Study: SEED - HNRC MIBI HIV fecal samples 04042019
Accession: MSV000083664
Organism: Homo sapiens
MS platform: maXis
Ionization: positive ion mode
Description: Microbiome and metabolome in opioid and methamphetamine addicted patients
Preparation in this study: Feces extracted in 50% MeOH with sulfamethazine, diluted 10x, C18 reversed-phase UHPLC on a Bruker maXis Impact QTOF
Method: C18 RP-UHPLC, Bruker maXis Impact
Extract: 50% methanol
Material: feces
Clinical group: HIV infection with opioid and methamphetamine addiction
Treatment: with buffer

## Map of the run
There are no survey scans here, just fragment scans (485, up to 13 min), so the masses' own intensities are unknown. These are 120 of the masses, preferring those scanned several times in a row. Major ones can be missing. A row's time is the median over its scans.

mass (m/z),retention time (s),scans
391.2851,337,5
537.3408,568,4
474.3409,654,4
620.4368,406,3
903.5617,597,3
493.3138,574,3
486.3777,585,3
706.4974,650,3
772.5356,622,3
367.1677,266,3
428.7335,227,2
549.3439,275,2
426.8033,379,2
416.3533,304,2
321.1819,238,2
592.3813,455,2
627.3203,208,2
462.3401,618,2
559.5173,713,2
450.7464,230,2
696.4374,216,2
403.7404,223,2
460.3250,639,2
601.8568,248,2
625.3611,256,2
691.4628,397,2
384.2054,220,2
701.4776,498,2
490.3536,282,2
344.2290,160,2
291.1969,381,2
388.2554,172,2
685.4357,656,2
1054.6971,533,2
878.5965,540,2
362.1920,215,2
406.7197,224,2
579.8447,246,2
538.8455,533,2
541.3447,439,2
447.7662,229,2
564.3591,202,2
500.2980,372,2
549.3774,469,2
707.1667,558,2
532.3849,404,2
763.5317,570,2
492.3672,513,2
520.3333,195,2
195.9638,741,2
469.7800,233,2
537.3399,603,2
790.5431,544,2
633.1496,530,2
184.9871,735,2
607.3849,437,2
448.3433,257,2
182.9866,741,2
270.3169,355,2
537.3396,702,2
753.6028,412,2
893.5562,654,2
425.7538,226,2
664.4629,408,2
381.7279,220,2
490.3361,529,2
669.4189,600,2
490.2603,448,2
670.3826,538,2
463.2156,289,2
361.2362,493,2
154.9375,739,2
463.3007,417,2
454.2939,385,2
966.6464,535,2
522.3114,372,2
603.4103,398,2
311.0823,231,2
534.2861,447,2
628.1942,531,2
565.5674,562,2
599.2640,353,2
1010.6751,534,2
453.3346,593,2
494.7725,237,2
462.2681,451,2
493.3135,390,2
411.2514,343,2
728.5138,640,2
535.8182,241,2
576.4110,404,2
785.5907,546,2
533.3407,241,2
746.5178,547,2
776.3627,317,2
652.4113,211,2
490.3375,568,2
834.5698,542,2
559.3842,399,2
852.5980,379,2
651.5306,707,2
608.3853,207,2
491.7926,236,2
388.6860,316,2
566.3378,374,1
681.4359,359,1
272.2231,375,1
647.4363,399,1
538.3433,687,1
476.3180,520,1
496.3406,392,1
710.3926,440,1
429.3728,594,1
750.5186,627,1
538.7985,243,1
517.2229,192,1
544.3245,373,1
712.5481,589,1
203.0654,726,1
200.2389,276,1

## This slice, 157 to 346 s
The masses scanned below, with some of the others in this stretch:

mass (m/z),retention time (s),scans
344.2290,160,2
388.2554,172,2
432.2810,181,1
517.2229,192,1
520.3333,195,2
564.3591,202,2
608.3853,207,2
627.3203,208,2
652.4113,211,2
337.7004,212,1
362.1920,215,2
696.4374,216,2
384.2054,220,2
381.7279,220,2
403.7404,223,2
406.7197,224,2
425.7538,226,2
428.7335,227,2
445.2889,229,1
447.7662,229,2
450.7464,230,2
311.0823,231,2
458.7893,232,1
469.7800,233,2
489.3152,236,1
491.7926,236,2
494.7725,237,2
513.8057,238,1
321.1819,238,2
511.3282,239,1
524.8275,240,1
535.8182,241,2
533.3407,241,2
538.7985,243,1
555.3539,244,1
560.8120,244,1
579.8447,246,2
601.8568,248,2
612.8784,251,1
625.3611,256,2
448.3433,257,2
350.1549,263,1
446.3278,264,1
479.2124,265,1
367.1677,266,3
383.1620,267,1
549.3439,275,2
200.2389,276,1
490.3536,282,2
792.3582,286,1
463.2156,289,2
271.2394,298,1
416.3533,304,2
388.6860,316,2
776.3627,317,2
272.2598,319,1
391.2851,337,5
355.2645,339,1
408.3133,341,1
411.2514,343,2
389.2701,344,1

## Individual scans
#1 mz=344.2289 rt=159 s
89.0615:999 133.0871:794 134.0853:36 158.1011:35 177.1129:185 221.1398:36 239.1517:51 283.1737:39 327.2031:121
[M+NH4]+ of C14H30O8: heptaethylene glycol, OCCOCCOCCOCCOCCOCCOCCO. Class: Organooxygen compounds.
Chance of each structure for C14H30O8 [M+NH4]+:
heptaethylene glycol, OCCOCCOCCOCCOCCOCCOCCO (0.96)
none of these (0.04)
Peak formulas, by exact mass:
327.2031 C14H31O8+
239.1517 C10H23O6+
177.1129 C8H17O4+
133.0871 C6H13O3+
89.0615 C4H9O2+

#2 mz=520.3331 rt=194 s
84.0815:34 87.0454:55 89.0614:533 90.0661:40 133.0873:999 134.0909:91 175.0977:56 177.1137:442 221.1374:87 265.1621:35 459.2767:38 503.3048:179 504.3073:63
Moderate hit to undecaethylene glycol, OCCOCCOCCOCCOCCOCCOCCOCCOCCOCCOCCO; C22H46O12 as [M+NH4]+. The formula is firmer than the structure.
Peak formulas, by exact mass:
177.1137 C8H17O4+
175.0977 C8H15O4+
133.0873 C6H13O3+
89.0614 C4H9O2+
87.0454 C4H7O2+

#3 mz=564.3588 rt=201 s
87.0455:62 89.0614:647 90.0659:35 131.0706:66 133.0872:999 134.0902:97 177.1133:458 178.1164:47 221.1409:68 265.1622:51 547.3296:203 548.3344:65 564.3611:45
C24H50O13, seen as [M+NH4]+. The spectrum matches dodecaethylene glycol, OCCOCCOCCOCCOCCOCCOCCOCCOCCOCCOCCOCCO (MSI level 2). Regioisomers cannot be ruled out by MS2. Class: Organooxygen compounds.
Peak formulas, by exact mass:
564.3611 precursor
265.1622 C19H21O+
221.1409 C10H21O5+
177.1133 C8H17O4+
133.0872 C6H13O3+
131.0706 C6H11O3+
89.0614 C4H9O2+
87.0455 C4H7O2+

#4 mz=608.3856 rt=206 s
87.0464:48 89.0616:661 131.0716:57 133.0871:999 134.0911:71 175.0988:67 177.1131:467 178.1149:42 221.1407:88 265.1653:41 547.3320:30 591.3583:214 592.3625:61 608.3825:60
Formula C26H54O14, ion [M+NH4]+. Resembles HO-PEG13-OH (OCCOCCOCCOCCOCCOCCOCCOCCOCCOCCOCCOCCOCCO) but not peak for peak; possibly an isomer.
Peak formulas, by exact mass:
265.1653 C12H25O6+
221.1407 C10H21O5+
177.1131 C8H17O4+
133.0871 C6H13O3+
89.0616 C4H9O2+

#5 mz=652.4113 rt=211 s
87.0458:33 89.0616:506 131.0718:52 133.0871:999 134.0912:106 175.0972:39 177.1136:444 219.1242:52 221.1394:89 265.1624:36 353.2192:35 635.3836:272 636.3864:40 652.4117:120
Formula C28H58O15, ion [M+NH4]+. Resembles HO-PEG14-OH (OCCOCCOCCOCCOCCOCCOCCOCCOCCOCCOCCOCCOCCOCCO) but not peak for peak; possibly an isomer.
Peak formulas, by exact mass:
652.4117 precursor
353.2192 C16H33O8+
221.1394 C10H21O5+
177.1136 C8H17O4+
175.0972 C8H15O4+
133.0871 C6H13O3+
131.0718 C6H11O3+
89.0616 C4H9O2+
87.0458 C4H7O2+

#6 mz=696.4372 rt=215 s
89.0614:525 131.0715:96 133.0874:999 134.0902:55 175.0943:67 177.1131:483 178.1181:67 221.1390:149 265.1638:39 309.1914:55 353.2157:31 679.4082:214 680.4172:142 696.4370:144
Ion formula C30H66NO16+; adduct and structure open. Class: Organooxygen compounds.
Peak formulas, by exact mass:
696.4370 precursor
309.1914 C14H29O7+
221.1390 C10H21O5+
177.1131 C8H17O4+
133.0874 C6H13O3+
131.0715 C6H11O3+
89.0614 C4H9O2+

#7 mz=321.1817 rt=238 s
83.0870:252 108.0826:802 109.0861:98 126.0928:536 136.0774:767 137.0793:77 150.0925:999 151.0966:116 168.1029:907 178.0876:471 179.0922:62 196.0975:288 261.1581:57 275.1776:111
C17H25N2O4+; most likely C17H24N2O4 as [M+H]+. No structure assigned.
Peak formulas, by exact mass:
275.1776 C16H23N2O2+
196.0975 C10H14NO3+
178.0876 C10H12NO2+
168.1029 C9H14NO2+
150.0925 C9H12NO+
136.0774 C8H10NO+
126.0928 C7H12NO+
108.0826 C7H10N+
83.0870 C6H11+

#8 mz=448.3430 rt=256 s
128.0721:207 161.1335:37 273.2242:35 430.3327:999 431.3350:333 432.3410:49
Ion formula C27H46NO4+; adduct and structure open. Class: Steroids and steroid derivatives.
Peak formulas, by exact mass:
430.3327 C27H44NO3+
128.0721 C6H10NO2+

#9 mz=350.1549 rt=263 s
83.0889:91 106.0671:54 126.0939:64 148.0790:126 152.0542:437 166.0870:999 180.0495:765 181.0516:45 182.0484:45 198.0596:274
Ranked ion formulas (unconfirmed): C17H24N3O3S+, score 0.44. By mass alone: 106.0671 C7H8N+.

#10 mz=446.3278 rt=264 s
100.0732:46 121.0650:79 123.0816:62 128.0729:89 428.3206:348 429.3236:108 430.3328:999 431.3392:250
Ion formula C27H44NO4+; adduct and structure open.

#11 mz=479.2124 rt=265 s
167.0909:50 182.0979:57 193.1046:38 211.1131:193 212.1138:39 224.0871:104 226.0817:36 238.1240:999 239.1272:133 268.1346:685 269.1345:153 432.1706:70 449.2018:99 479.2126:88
C28H32ClN2O3+; most likely C28H31ClN2O3 as [M+H]+. No structure assigned.
Peak formulas, by exact mass:
479.2126 precursor
449.2018 C27H30ClN2O2+
269.1345 C21H17+
268.1346 C17H18NO2+
224.0871 C12H15ClNO+
211.1131 C15H15O+
182.0979 C13H12N+

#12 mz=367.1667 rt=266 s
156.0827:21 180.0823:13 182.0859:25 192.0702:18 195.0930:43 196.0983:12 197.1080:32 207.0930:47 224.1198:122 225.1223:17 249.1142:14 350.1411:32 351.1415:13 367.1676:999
C22H18N6, [M+H]+: Rilpivirine or an isomer (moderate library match). Cc1cc(C=CC#N)cc(C)c1Nc1ccnc(Nc2ccc(C#N)cc2)n1. Belongs to Benzenoids / Benzene and substituted derivatives.
Peak formulas, by exact mass:
367.1676 precursor
350.1411 C22H16N5+
249.1142 C15H13N4+
224.1198 C14H14N3+
207.0930 C14H11N2+
197.1080 C13H13N2+
195.0930 C13H11N2+
192.0702 C13H8N2+•
182.0859 C12H10N2+•
180.0823 C13H10N+
156.0827 C11H10N+

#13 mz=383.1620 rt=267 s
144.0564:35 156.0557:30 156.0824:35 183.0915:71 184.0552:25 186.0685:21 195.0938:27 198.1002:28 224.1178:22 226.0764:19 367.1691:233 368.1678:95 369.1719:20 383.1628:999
Ion formula C22H19N6O+; adduct and structure open. A better scan would help confirm this.

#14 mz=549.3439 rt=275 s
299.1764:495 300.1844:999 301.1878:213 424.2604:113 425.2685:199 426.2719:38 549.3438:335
C32H45N4O4+; most likely C32H44N4O4 as [M+H]+. No structure assigned. Class: Tetrapyrroles and derivatives. A better scan would help confirm this.
Peak formulas, by exact mass:
549.3438 precursor
425.2685 C25H35N3O3+•
424.2604 C25H34N3O3+
300.1844 C18H24N2O2+•
299.1764 C18H23N2O2+

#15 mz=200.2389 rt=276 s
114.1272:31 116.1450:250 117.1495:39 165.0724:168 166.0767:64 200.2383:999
Ion formula C13H30N+; adduct and structure open. A better scan would help confirm this.

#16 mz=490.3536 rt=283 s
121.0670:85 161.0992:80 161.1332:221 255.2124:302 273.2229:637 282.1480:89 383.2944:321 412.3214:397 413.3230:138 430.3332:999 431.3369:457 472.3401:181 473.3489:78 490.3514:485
C29H48NO5+; most likely C29H47NO5 as [M+H]+. No structure assigned. Class: Steroids and steroid derivatives.
Chance of each structure for C29H47NO5 [M+H]+:
CC(=O)OC1CC(CO)CNC12OC1CC3C4CCC5CC(O)CCC5(C)C4CCC3(C)C1C2C (in silico) (0.15)
CC(=O)OC1CCC2(C)C(CCC3C2CCC2(C)C3CC3OC4(NCC(CO)CC4O)C(C)C32)C1 (in silico) (0.03)
none of these (0.82)
Peak formulas, by exact mass:
490.3514 precursor
430.3332 C27H44NO3+
273.2229 C19H29O+
255.2124 C19H27+
161.1332 C12H17+

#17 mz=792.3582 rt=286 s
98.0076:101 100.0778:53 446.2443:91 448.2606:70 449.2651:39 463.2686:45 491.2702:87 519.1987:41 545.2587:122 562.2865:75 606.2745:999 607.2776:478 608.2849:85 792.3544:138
Tentatively CN(Cc1csc(C(C)(C)O)n1)C(=O)NC(CCN1CCOCC1)C(=O)NC(CCC(Cc1ccccc1)NC(=O)OCc1cncs1)Cc1ccccc1 (C40H53N7O6S2, [M+H]+).
Chance of each structure for C40H53N7O6S2 [M+H]+:
CN(Cc1csc(C(C)(C)O)n1)C(=O)NC(CCN1CCOCC1)C(=O)NC(CCC(Cc1ccccc1)NC(=O)OCc1cncs1)Cc1ccccc1 (0.60)
CC(CO)c1nc(CN(C)C(=O)NC(CCN2CCOCC2)C(=O)NC(CCC(Cc2ccccc2)NC(=O)OCc2cncs2)Cc2ccccc2)cs1 (in silico) (0.04)
none of these (0.36)
Peak formulas, by exact mass:
792.3544 precursor
98.0076 C4H4NS+

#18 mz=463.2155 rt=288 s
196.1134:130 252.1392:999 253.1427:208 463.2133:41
[M+H]+ of C28H31ClN2O2: desmethyl loperamide, CNC(=O)C(CCN1CCC(O)(c2ccc(Cl)cc2)CC1)(c1ccccc1)c1ccccc1.
Chance of each structure for C28H31ClN2O2 [M+H]+:
desmethyl loperamide, CNC(=O)C(CCN1CCC(O)(c2ccc(Cl)cc2)CC1)(c1ccccc1)c1ccccc1 (0.99)
none of these (0.01)
Peak formulas, by exact mass:
463.2133 precursor
252.1392 C17H18NO+
196.1134 C14H14N+

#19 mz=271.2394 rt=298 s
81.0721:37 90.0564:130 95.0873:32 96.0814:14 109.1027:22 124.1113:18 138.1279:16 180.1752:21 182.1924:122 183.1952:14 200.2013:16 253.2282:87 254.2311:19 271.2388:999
Best ion formula, uncertain: C15H31N2O2+.
Peak formulas, by exact mass:
271.2388 precursor
253.2282 C15H29N2O+
200.2013 C12H26NO+
182.1924 C12H24N+
180.1752 C12H22N+
138.1279 C9H16N+
109.1027 C8H13+
96.0814 C6H10N+
95.0873 C7H11+
90.0564 C3H8NO2+

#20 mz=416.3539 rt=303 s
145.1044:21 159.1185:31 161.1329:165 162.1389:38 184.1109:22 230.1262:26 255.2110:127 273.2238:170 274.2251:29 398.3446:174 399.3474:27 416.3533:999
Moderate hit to Tomatidine, CC1CCC2(NC1)OC1CC3C4CCC5CC(O)CCC5(C)C4CCC3(C)C1C2C; C27H45NO2 as [M+H]+. The formula is firmer than the structure.
Peak formulas, by exact mass:
416.3533 precursor
398.3446 C27H44NO+
273.2238 C19H29O+
255.2110 C19H27+
161.1329 C12H17+
159.1185 C12H15+

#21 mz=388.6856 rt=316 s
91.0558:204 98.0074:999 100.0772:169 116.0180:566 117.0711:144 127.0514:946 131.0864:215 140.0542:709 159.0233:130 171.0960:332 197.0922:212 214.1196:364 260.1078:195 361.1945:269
By mass alone: 131.0864 C10H11+, 117.0711 C9H9+, 100.0772 C5H10NO+, 91.0558 C7H7+. Often a marker: 91.0558 (benzyl or tropylium); isomers are possible.

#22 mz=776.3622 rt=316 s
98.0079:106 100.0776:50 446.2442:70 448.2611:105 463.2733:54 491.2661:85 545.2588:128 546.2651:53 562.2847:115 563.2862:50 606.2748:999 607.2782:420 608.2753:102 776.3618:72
[M+H]+ of C40H53N7O5S2: Cobicistat, CC(C)c1nc(CN(C)C(=O)NC(CCN2CCOCC2)C(=O)NC(CCC(Cc2ccccc2)NC(=O)OCc2cncs2)Cc2ccccc2)cs1.
Chance of each structure for C40H53N7O5S2 [M+H]+:
Cobicistat, CC(C)c1nc(CN(C)C(=O)NC(CCN2CCOCC2)C(=O)NC(CCC(Cc2ccccc2)NC(=O)OCc2cncs2)Cc2ccccc2)cs1 (0.93)
none of these (0.07)
Peak formulas, by exact mass:
776.3618 precursor
100.0776 C5H10NO+ methylene-morpholinium

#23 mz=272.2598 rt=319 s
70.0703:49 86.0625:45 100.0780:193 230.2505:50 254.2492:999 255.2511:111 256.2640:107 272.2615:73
C16H34NO2+; most likely C16H33NO2 as [M+H]+. No structure assigned.
Chance of each structure for C16H33NO2 [M+H]+:
CCCCCCCCCCCCN1CCOC(O)C1 (in silico) (0.11)
none of these (0.89)
Peak formulas, by exact mass:
272.2615 precursor
254.2492 C16H32NO+
230.2505 C14H32NO+

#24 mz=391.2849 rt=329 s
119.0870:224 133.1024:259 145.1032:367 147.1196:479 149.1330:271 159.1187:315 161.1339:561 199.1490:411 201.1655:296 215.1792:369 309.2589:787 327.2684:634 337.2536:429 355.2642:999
Neutral formula C24H38O4 ([M+H]+); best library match 12-Ketolithocholic acid, SMILES C1CC(O)CC2CCC3C(CC(=O)C4(C)C(C(C)CCC(=O)O)CCC34)C12C. Class: Steroids and steroid derivatives.
Peak formulas, by exact mass:
355.2642 C24H35O2+
337.2536 C24H33O+
309.2589 C23H33+
201.1655 C15H21+
199.1490 C15H19+
161.1339 C12H17+
159.1187 C12H15+
149.1330 C11H17+
145.1032 C11H13+
133.1024 C10H13+
119.0870 C9H11+

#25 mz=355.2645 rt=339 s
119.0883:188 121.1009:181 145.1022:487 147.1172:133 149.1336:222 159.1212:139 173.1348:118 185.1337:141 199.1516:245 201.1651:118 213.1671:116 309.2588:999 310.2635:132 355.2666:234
Elutes with scan 24, and the two masses fit one molecule, C24H38O4, as [M+H]+ there and [M+H-2H2O]+ here. So this ion is probably C24H35O2+.
Peak formulas, by exact mass:
355.2666 precursor
309.2588 C23H33+
201.1651 C15H21+
185.1337 C14H17+
173.1348 C13H17+
149.1336 C11H17+
147.1172 C11H15+
145.1022 C11H13+

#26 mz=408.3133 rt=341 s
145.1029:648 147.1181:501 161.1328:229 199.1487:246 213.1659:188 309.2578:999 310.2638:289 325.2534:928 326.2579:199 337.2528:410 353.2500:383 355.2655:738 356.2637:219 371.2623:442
This mass peaks at the same time as that of scan 24, and together they fit one molecule, C24H38O4, as [M+H]+ there and [M+NH4]+ here. The ion is then C24H42NO4+.
Peak formulas, by exact mass:
356.2637 C23H34NO2+
355.2655 C24H35O2+
325.2534 C23H33O+
213.1659 C16H21+
199.1487 C15H19+
161.1328 C12H17+
147.1181 C11H15+
145.1029 C11H13+

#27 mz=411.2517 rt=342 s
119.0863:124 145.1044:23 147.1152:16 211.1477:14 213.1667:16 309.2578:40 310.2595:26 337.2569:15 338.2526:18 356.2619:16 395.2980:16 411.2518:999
Best ion formula, uncertain: C24H36NaO4+.
Peak formulas, by exact mass:
411.2518 precursor
337.2569 C24H33O+
213.1667 C16H21+
119.0863 C9H11+

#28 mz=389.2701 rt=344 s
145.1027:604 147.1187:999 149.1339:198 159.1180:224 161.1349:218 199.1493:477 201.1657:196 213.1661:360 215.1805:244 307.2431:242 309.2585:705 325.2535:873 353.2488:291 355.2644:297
Ion formula C24H37O4+; adduct and structure open. Class: Steroids and steroid derivatives.
Peak formulas, by exact mass:
353.2488 C24H33O2+
325.2535 C23H33O+
309.2585 C23H33+
307.2431 C23H31+
215.1805 C16H23+
213.1661 C16H21+
201.1657 C15H21+
199.1493 C15H19+
161.1349 C12H17+
159.1180 C12H15+
149.1339 C11H17+
147.1187 C11H15+
145.1027 C11H13+

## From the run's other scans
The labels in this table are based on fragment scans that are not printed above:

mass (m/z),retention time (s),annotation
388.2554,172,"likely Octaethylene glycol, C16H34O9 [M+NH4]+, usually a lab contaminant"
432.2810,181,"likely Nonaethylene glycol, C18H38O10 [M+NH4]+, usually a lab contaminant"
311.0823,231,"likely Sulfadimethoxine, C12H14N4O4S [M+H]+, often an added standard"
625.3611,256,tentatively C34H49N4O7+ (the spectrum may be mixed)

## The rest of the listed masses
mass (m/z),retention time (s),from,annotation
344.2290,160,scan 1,"heptaethylene glycol, C14H30O8 [M+NH4]+, usually a lab contaminant"
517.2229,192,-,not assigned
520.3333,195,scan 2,"tentatively undecaethylene glycol or an isomer, C22H46O12 [M+NH4]+, usually a lab contaminant"
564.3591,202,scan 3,"putatively dodecaethylene glycol, C24H50O13 [M+NH4]+, usually a lab contaminant"
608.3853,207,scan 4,"tentatively HO-PEG13-OH or an isomer, C26H54O14 [M+NH4]+, usually a lab contaminant"
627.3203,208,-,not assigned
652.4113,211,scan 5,"tentatively HO-PEG14-OH or an isomer, C28H58O15 [M+NH4]+, usually a lab contaminant"
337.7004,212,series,"probably a PEG-type polymer or detergent, in a series 44.026 Da apart in neutral mass"
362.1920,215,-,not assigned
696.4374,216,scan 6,"C30H66NO16+, in a PEG-type series, so probably a contaminant"
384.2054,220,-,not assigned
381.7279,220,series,"probably a PEG-type polymer or detergent, in a series 44.026 Da apart in neutral mass"
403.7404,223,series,"probably a PEG-type polymer or detergent, in a series 44.026 Da apart in neutral mass"
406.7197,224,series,"probably a PEG-type polymer or detergent, in a series 44.026 Da apart in neutral mass"
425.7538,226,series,"probably a PEG-type polymer or detergent, in a series 44.026 Da apart in neutral mass"
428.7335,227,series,"probably a PEG-type polymer or detergent, in a series 44.026 Da apart in neutral mass"
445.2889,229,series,"probably a PEG-type polymer or detergent, in a series 44.026 Da apart in neutral mass"
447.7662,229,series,"probably a PEG-type polymer or detergent, in a series 44.026 Da apart in neutral mass"
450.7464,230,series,"probably a PEG-type polymer or detergent, in a series 44.026 Da apart in neutral mass"
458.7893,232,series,"probably a PEG-type polymer or detergent, in a series 44.026 Da apart in neutral mass"
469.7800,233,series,"probably a PEG-type polymer or detergent, in a series 44.026 Da apart in neutral mass"
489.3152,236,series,"probably a PEG-type polymer or detergent, in a series 44.026 Da apart in neutral mass"
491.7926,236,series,"probably a PEG-type polymer or detergent, in a series 44.026 Da apart in neutral mass"
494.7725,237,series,"probably a PEG-type polymer or detergent, in a series 44.026 Da apart in neutral mass"
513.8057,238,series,"probably a PEG-type polymer or detergent, in a series 44.026 Da apart in neutral mass"
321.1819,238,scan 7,probably C17H24N2O4 [M+H]+
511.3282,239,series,"probably a PEG-type polymer or detergent, in a series 44.026 Da apart in neutral mass"
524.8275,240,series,"probably a PEG-type polymer or detergent, in a series 44.026 Da apart in neutral mass"
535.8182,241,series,"probably a PEG-type polymer or detergent, in a series 44.026 Da apart in neutral mass"
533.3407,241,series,"probably a PEG-type polymer or detergent, in a series 44.026 Da apart in neutral mass"
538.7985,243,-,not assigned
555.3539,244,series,"probably a PEG-type polymer or detergent, in a series 44.026 Da apart in neutral mass"
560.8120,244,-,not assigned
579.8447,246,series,"probably a PEG-type polymer or detergent, in a series 44.026 Da apart in neutral mass"
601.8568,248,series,"probably a PEG-type polymer or detergent, in a series 44.026 Da apart in neutral mass"
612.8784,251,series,"probably a PEG-type polymer or detergent, in a series 44.026 Da apart in neutral mass"
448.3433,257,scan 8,C27H46NO4+
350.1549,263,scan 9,not assigned
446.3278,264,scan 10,probably C27H44NO4+
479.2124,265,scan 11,probably C28H31ClN2O3 [M+H]+
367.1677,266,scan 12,"tentatively Rilpivirine or an isomer, C22H18N6 [M+H]+"
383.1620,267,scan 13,probably C22H19N6O+
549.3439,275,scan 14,probably C32H44N4O4 [M+H]+
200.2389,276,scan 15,probably C13H30N+
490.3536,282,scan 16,probably C29H47NO5 [M+H]+
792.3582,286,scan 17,"tentatively CN(Cc1csc(C(C)(C)O)n1)C(=O)NC(CCN1CCOCC1)C(=O)NC(CCC(Cc1ccccc1)NC(=O)OCc1cncs1)Cc1ccccc1, C40H53N7O6S2 [M+H]+"
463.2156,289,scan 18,"desmethyl loperamide, C28H31ClN2O2 [M+H]+"
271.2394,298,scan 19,tentatively C15H31N2O2+
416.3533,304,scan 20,"tentatively Tomatidine or an isomer, C27H45NO2 [M+H]+"
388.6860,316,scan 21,not assigned
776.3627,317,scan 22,"Cobicistat, C40H53N7O5S2 [M+H]+"
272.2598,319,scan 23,probably C16H33NO2 [M+H]+
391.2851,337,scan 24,"putatively 12-Ketolithocholic acid, C24H38O4 [M+H]+"
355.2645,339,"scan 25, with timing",probably [M+H-2H2O]+ of the molecule that gives 391.2851 (putatively 12-Ketolithocholic acid)
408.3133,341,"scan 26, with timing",probably [M+NH4]+ of the molecule that gives 391.2851 (putatively 12-Ketolithocholic acid)
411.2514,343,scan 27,tentatively C24H36NaO4+
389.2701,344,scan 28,C24H37O4+

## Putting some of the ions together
- At 337 s, 3 masses probably come from one molecule, putatively 12-Ketolithocholic acid (C24H38O4): 391.2851 [M+H]+, 408.3133 [M+NH4]+ and 355.2645 [M+H-2H2O]+.